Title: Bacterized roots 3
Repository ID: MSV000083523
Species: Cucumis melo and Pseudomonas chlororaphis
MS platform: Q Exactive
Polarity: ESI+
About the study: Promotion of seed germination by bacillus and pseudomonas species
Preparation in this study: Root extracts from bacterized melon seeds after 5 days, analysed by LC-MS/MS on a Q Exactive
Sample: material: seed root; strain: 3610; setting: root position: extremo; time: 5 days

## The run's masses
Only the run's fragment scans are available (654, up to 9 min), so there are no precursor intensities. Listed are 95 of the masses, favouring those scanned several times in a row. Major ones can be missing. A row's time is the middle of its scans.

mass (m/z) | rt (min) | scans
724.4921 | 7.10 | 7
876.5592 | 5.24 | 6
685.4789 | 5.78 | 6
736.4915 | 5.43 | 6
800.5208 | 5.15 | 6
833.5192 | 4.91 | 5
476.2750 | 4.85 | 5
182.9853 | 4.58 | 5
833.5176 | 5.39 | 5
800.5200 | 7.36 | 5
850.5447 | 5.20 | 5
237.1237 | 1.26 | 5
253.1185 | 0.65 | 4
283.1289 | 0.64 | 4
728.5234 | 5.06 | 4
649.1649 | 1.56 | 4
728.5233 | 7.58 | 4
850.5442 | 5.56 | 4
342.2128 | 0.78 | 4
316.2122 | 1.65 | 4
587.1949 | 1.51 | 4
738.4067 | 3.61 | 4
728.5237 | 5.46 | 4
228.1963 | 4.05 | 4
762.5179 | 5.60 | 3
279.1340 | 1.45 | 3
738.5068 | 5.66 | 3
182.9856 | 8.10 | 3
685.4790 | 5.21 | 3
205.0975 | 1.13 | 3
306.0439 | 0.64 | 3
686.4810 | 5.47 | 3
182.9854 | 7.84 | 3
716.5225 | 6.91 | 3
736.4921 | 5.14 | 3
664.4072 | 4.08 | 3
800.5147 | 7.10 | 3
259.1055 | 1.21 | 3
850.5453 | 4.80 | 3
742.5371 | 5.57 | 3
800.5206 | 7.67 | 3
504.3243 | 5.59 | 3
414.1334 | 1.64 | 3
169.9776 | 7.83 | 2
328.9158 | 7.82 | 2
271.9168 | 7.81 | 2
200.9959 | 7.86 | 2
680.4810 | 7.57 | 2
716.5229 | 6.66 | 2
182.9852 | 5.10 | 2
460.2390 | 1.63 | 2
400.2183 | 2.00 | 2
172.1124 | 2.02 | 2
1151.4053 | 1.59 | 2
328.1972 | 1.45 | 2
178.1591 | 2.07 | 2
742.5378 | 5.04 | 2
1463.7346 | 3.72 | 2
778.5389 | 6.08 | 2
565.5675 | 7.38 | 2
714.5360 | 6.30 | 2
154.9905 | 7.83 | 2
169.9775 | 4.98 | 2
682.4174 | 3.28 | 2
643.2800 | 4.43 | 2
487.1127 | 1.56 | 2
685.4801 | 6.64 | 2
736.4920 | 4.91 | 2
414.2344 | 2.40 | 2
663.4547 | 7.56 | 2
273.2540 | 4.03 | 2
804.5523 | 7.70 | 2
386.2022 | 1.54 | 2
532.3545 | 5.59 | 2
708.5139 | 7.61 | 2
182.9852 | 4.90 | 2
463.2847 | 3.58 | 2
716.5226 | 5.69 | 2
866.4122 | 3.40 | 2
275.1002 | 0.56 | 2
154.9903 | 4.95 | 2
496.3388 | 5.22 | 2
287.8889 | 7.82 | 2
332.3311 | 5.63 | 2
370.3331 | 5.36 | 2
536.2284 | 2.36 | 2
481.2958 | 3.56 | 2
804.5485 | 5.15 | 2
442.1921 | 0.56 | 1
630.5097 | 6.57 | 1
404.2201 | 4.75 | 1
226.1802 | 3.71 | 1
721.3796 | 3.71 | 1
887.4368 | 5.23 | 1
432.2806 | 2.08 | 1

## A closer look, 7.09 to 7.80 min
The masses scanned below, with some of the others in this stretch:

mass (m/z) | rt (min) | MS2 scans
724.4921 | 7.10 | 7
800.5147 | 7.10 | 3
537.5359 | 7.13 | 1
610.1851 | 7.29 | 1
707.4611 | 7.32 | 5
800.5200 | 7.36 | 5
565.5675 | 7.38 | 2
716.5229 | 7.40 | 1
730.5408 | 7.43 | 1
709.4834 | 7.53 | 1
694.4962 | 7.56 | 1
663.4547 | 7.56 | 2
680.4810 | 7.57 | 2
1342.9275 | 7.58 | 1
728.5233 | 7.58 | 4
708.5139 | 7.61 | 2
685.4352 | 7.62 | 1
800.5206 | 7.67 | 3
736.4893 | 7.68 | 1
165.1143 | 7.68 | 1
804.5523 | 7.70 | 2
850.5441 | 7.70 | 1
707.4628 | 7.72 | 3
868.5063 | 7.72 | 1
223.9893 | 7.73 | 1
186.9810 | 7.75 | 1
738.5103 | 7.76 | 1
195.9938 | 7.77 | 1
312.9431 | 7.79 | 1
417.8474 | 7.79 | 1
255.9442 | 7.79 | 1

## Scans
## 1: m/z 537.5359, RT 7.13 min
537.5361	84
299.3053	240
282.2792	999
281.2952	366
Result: Likely N-[2-(hexadecanoylamino)ethyl]hexadecanamide, CCCCCCCCCCCCCCCC(=O)NCCNC(=O)CCCCCCCCCCCCCCC or a close isomer (C34H68N2O2, [M+H]+). Estimated probability 0.73. Likely class: Fatty Acyls.
Peak formulas, by exact mass: 537.5361 C34H69N2O2+ (precursor); 299.3053 C18H39N2O+; 282.2792 C18H36NO+; 281.2952 C18H37N2+

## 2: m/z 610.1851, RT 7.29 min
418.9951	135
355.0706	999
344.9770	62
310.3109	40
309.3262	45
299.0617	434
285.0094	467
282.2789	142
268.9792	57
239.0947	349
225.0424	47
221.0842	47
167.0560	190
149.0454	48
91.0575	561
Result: Reads as siloxane background ion. Estimated probability 0.95.

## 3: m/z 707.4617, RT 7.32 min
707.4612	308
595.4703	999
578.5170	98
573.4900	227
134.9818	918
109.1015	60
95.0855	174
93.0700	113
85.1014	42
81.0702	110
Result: C38H69NaO8P+; most likely C38H69O8P as [M+Na]+. No structure assigned. Estimated probability 0.94. Likely class: Glycerophospholipids.
Peak formulas, by exact mass: 707.4612 C38H69NaO8P+ (precursor); 573.4900 C37H65O4+; 134.9818 CH5NaO4P+; 109.1015 C8H13+; 95.0855 C7H11+; 93.0700 C7H9+; 85.1014 C6H13+; 81.0702 C6H9+

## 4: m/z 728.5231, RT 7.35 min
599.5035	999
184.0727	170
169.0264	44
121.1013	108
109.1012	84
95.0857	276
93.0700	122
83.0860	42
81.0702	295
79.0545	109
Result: Best ion formula, uncertain: C40H75NO8P+. Estimated probability 0.85.
Peak formulas, by exact mass: 599.5035 C39H67O4+; 184.0727 C5H15NO4P+; 169.0264 C4H10O5P+; 121.1013 C9H13+; 109.1012 C8H13+; 95.0857 C7H11+; 93.0700 C7H9+; 83.0860 C6H11+; 81.0702 C6H9+; 79.0545 C6H7+

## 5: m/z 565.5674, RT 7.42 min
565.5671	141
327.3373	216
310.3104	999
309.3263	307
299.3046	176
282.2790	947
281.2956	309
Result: Likely N-[2-(hexadecanoylamino)ethyl]octadecanamide, CCCCCCCCCCCCCCCCCC(=O)NCCNC(=O)CCCCCCCCCCCCCCC or a close isomer (C36H72N2O2, [M+H]+). Estimated probability 0.73. Likely class: Fatty Acyls.
Peak formulas, by exact mass: 565.5671 C36H73N2O2+ (precursor); 327.3373 C20H43N2O+; 310.3104 C20H40NO+; 309.3263 C20H41N2+; 299.3046 C18H39N2O+; 282.2790 C18H36NO+; 281.2956 C18H37N2+

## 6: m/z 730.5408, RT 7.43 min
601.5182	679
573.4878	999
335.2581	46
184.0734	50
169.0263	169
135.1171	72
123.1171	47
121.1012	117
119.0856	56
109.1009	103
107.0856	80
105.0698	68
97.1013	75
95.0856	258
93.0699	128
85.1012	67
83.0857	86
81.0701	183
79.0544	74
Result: Best ion formula, uncertain: C40H77NO8P+. Estimated probability 0.55.
Peak formulas, by exact mass: 601.5182 C39H69O4+; 573.4878 C37H65O4+; 335.2581 C21H35O3+; 184.0734 C5H15NO4P+; 169.0263 C4H10O5P+; 135.1171 C10H15+; 123.1171 C9H15+; 121.1012 C9H13+; 119.0856 C9H11+; 109.1009 C8H13+; 107.0856 C8H11+; 105.0698 C8H9+; 97.1013 C7H13+; 95.0856 C7H11+; 93.0699 C7H9+; 85.1012 C6H13+; 83.0857 C6H11+; 81.0701 C6H9+; 79.0544 C6H7+

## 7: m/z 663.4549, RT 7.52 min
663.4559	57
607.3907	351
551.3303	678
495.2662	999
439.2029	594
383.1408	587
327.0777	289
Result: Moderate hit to Tris(2,4-di-tert-butylphenyl)phosphate, CC(C)(C)c1ccc(OP(=O)(Oc2ccc(C(C)(C)C)cc2C(C)(C)C)Oc2ccc(C(C)(C)C)cc2C(C)(C)C)c(C(C)(C)C)c1; C42H63O4P as [M+H]+. The formula is firmer than the structure.
Peak formulas, by exact mass: 663.4559 C42H64O4P+ (precursor); 607.3907 C38H56O4P+ (C4H8 lost); 551.3303 C34H48O4P+; 495.2662 C30H40O4P+; 439.2029 C26H32O4P+; 383.1408 C22H24O4P+

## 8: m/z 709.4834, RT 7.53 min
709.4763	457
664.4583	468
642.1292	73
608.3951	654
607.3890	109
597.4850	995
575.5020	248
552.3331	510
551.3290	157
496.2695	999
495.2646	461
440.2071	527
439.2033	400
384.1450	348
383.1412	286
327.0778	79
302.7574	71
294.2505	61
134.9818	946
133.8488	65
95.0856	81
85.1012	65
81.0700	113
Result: Ion formula C38H71NaO8P+; adduct and structure open.

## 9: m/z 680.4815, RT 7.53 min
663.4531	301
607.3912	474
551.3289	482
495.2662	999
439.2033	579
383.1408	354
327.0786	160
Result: Elutes with scan 7, and the two masses fit one molecule, C42H63O4P, as [M+H]+ there and [M+NH4]+ here. [M+NH4]+ of C42H63O4P, probably Tris(2,4-di-tert-butylphenyl)phosphate, CC(C)(C)c1ccc(OP(=O)(Oc2ccc(C(C)(C)C)cc2C(C)(C)C)Oc2ccc(C(C)(C)C)cc2C(C)(C)C)c(C(C)(C)C)c1. Estimated probability 0.84. Likely class: Organic phosphoric acids and derivatives.
Peak formulas, by exact mass: 663.4531 C42H64O4P+ (NH3 lost); 607.3912 C38H56O4P+ (C4H11N lost); 551.3289 C34H48O4P+; 495.2662 C30H40O4P+; 439.2033 C26H32O4P+; 383.1408 C22H24O4P+; 327.0786 C18H16O4P+
Candidates for C42H63O4P [M+NH4]+, with the chance of each: 0.84 Tris(2,4-di-tert-butylphenyl)phosphate, CC(C)(C)c1ccc(OP(=O)(Oc2ccc(C(C)(C)C)cc2C(C)(C)C)Oc2ccc(C(C)(C)C)cc2C(C)(C)C)c(C(C)(C)C)c1; 0.16 not listed

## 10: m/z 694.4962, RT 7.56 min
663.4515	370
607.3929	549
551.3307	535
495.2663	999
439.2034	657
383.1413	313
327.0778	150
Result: Tentative formulas, best first: C43H69NO4P+ 0.15. Mass differences fit CH5N to 663.4515.

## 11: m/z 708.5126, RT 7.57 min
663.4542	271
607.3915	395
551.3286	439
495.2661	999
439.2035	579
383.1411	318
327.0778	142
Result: Tentative formulas, best first: C44H71NO4P+ 0.10. Mass differences fit C2H7N to 663.4542.

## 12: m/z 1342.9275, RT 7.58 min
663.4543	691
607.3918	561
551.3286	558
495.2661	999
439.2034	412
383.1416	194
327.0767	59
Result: Appears at about the same time as scan 9, and the two masses fit one molecule, C42H63O4P, as [M+NH4]+ there and [2M+NH4]+ here. That would make the ion C84H130NO8P2+.

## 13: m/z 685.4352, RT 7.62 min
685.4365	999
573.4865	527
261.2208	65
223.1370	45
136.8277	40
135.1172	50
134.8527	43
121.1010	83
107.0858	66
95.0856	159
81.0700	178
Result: Appears at about the same time as scan 9, and together they fit one molecule, C42H63O4P, as [M+NH4]+ there and [M+Na]+ here. The ion is then C42H63NaO4P+.
Peak formulas, by exact mass: 685.4365 C42H63NaO4P+ (precursor); 261.2208 C18H29O+; 135.1172 C10H15+; 121.1010 C9H13+; 107.0858 C8H11+; 95.0856 C7H11+; 81.0700 C6H9+

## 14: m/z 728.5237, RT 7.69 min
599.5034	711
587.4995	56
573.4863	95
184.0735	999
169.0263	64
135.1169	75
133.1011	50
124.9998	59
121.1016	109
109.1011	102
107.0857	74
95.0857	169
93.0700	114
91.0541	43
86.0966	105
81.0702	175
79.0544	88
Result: Best ion formula, uncertain: C40H75NO8P+. Estimated probability 0.58.
Peak formulas, by exact mass: 599.5034 C39H67O4+; 573.4863 C37H65O4+; 184.0735 C5H15NO4P+; 169.0263 C4H10O5P+; 135.1169 C10H15+; 133.1011 C10H13+; 124.9998 C2H6O4P+; 121.1016 C9H13+; 109.1011 C8H13+; 107.0857 C8H11+; 95.0857 C7H11+; 93.0700 C7H9+; 91.0541 C7H7+; 86.0966 C5H12N+; 81.0702 C6H9+; 79.0544 C6H7+

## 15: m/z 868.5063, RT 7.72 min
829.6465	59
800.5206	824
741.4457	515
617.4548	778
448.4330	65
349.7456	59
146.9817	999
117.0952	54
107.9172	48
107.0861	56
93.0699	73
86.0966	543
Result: Small ions: 107.0861 C8H11+, 93.0699 C7H9+, 86.0966 C5H12N+. Often a marker: 86.0966 (leucine or isoleucine immonium); isomers are possible.

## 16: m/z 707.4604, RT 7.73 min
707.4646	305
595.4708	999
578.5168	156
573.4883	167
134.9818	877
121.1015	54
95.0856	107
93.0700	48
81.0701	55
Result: C38H69NaO8P+; most likely C38H69O8P as [M+Na]+. No structure assigned.

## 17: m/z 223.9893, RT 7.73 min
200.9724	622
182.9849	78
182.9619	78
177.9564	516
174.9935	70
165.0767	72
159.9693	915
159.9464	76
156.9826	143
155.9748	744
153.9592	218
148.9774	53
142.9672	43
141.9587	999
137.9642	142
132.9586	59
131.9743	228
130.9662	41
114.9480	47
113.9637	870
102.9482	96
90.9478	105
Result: Reads as inorganic or metal-containing ion. Estimated probability 0.80.

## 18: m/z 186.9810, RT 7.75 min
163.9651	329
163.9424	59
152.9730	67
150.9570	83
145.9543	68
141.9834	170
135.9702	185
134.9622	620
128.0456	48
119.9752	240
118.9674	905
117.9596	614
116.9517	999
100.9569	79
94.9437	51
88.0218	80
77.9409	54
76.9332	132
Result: Reads as inorganic or metal-containing ion. Estimated probability 0.80.

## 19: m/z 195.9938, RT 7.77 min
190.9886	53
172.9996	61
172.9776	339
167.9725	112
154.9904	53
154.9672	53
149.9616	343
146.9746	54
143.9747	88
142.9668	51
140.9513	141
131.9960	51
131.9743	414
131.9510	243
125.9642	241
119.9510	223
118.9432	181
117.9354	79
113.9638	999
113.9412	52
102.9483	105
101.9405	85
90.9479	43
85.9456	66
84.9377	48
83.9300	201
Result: Reads as inorganic or metal-containing ion. Estimated probability 0.80.

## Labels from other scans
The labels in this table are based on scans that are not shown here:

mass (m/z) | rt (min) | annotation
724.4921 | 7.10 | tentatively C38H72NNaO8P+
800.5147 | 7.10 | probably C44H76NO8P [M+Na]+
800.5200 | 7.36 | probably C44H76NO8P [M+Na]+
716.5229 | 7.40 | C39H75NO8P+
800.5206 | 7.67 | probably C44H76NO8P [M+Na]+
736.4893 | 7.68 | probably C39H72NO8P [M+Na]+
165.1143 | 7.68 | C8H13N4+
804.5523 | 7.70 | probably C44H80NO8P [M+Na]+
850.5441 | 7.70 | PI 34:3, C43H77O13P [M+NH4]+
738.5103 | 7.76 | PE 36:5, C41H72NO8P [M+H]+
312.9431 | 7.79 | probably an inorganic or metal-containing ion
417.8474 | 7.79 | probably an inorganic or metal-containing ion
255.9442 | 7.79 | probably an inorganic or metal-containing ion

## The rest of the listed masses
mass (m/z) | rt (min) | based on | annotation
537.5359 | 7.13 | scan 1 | likely N-[2-(hexadecanoylamino)ethyl]hexadecanamide or an isomer, C34H68N2O2 [M+H]+, usually a lab contaminant
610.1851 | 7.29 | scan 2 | probably a siloxane background ion
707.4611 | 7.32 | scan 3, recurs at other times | probably C38H69O8P [M+Na]+ (perhaps background, or a peak's tail)
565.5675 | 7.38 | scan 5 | likely N-[2-(hexadecanoylamino)ethyl]octadecanamide or an isomer, C36H72N2O2 [M+H]+, usually a lab contaminant
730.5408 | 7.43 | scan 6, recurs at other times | tentatively C40H77NO8P+ (perhaps background, or a peak's tail)
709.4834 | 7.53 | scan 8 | probably C38H71NaO8P+
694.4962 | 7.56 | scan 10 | not assigned
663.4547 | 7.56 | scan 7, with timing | probably [M+H]+ of the molecule that gives 680.4810 (likely Tris(2,4-di-tert-butylphenyl)phosphate), usually a lab contaminant
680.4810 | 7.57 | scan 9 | likely Tris(2,4-di-tert-butylphenyl)phosphate, C42H63O4P [M+NH4]+, usually a lab contaminant
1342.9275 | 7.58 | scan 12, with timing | probably [2M+NH4]+ of the molecule that gives 680.4810 (likely Tris(2,4-di-tert-butylphenyl)phosphate), usually a lab contaminant
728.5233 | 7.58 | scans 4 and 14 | tentatively C40H75NO8P+
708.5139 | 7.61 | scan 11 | not assigned
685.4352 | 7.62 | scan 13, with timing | probably [M+Na]+ of the molecule that gives 680.4810 (likely Tris(2,4-di-tert-butylphenyl)phosphate), usually a lab contaminant
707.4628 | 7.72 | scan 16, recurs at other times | probably C38H69O8P [M+Na]+ (perhaps background, or a peak's tail)
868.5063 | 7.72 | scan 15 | not assigned
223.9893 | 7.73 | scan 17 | probably an inorganic or metal-containing ion
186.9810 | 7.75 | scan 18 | probably an inorganic or metal-containing ion
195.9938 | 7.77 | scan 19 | probably an inorganic or metal-containing ion

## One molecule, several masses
- At 7.57 min, 4 masses probably come from one molecule, likely Tris(2,4-di-tert-butylphenyl)phosphate (C42H63O4P), usually a lab contaminant: 680.4810 [M+NH4]+, 663.4547 [M+H]+, 685.4352 [M+Na]+ and 1342.9275 [2M+NH4]+.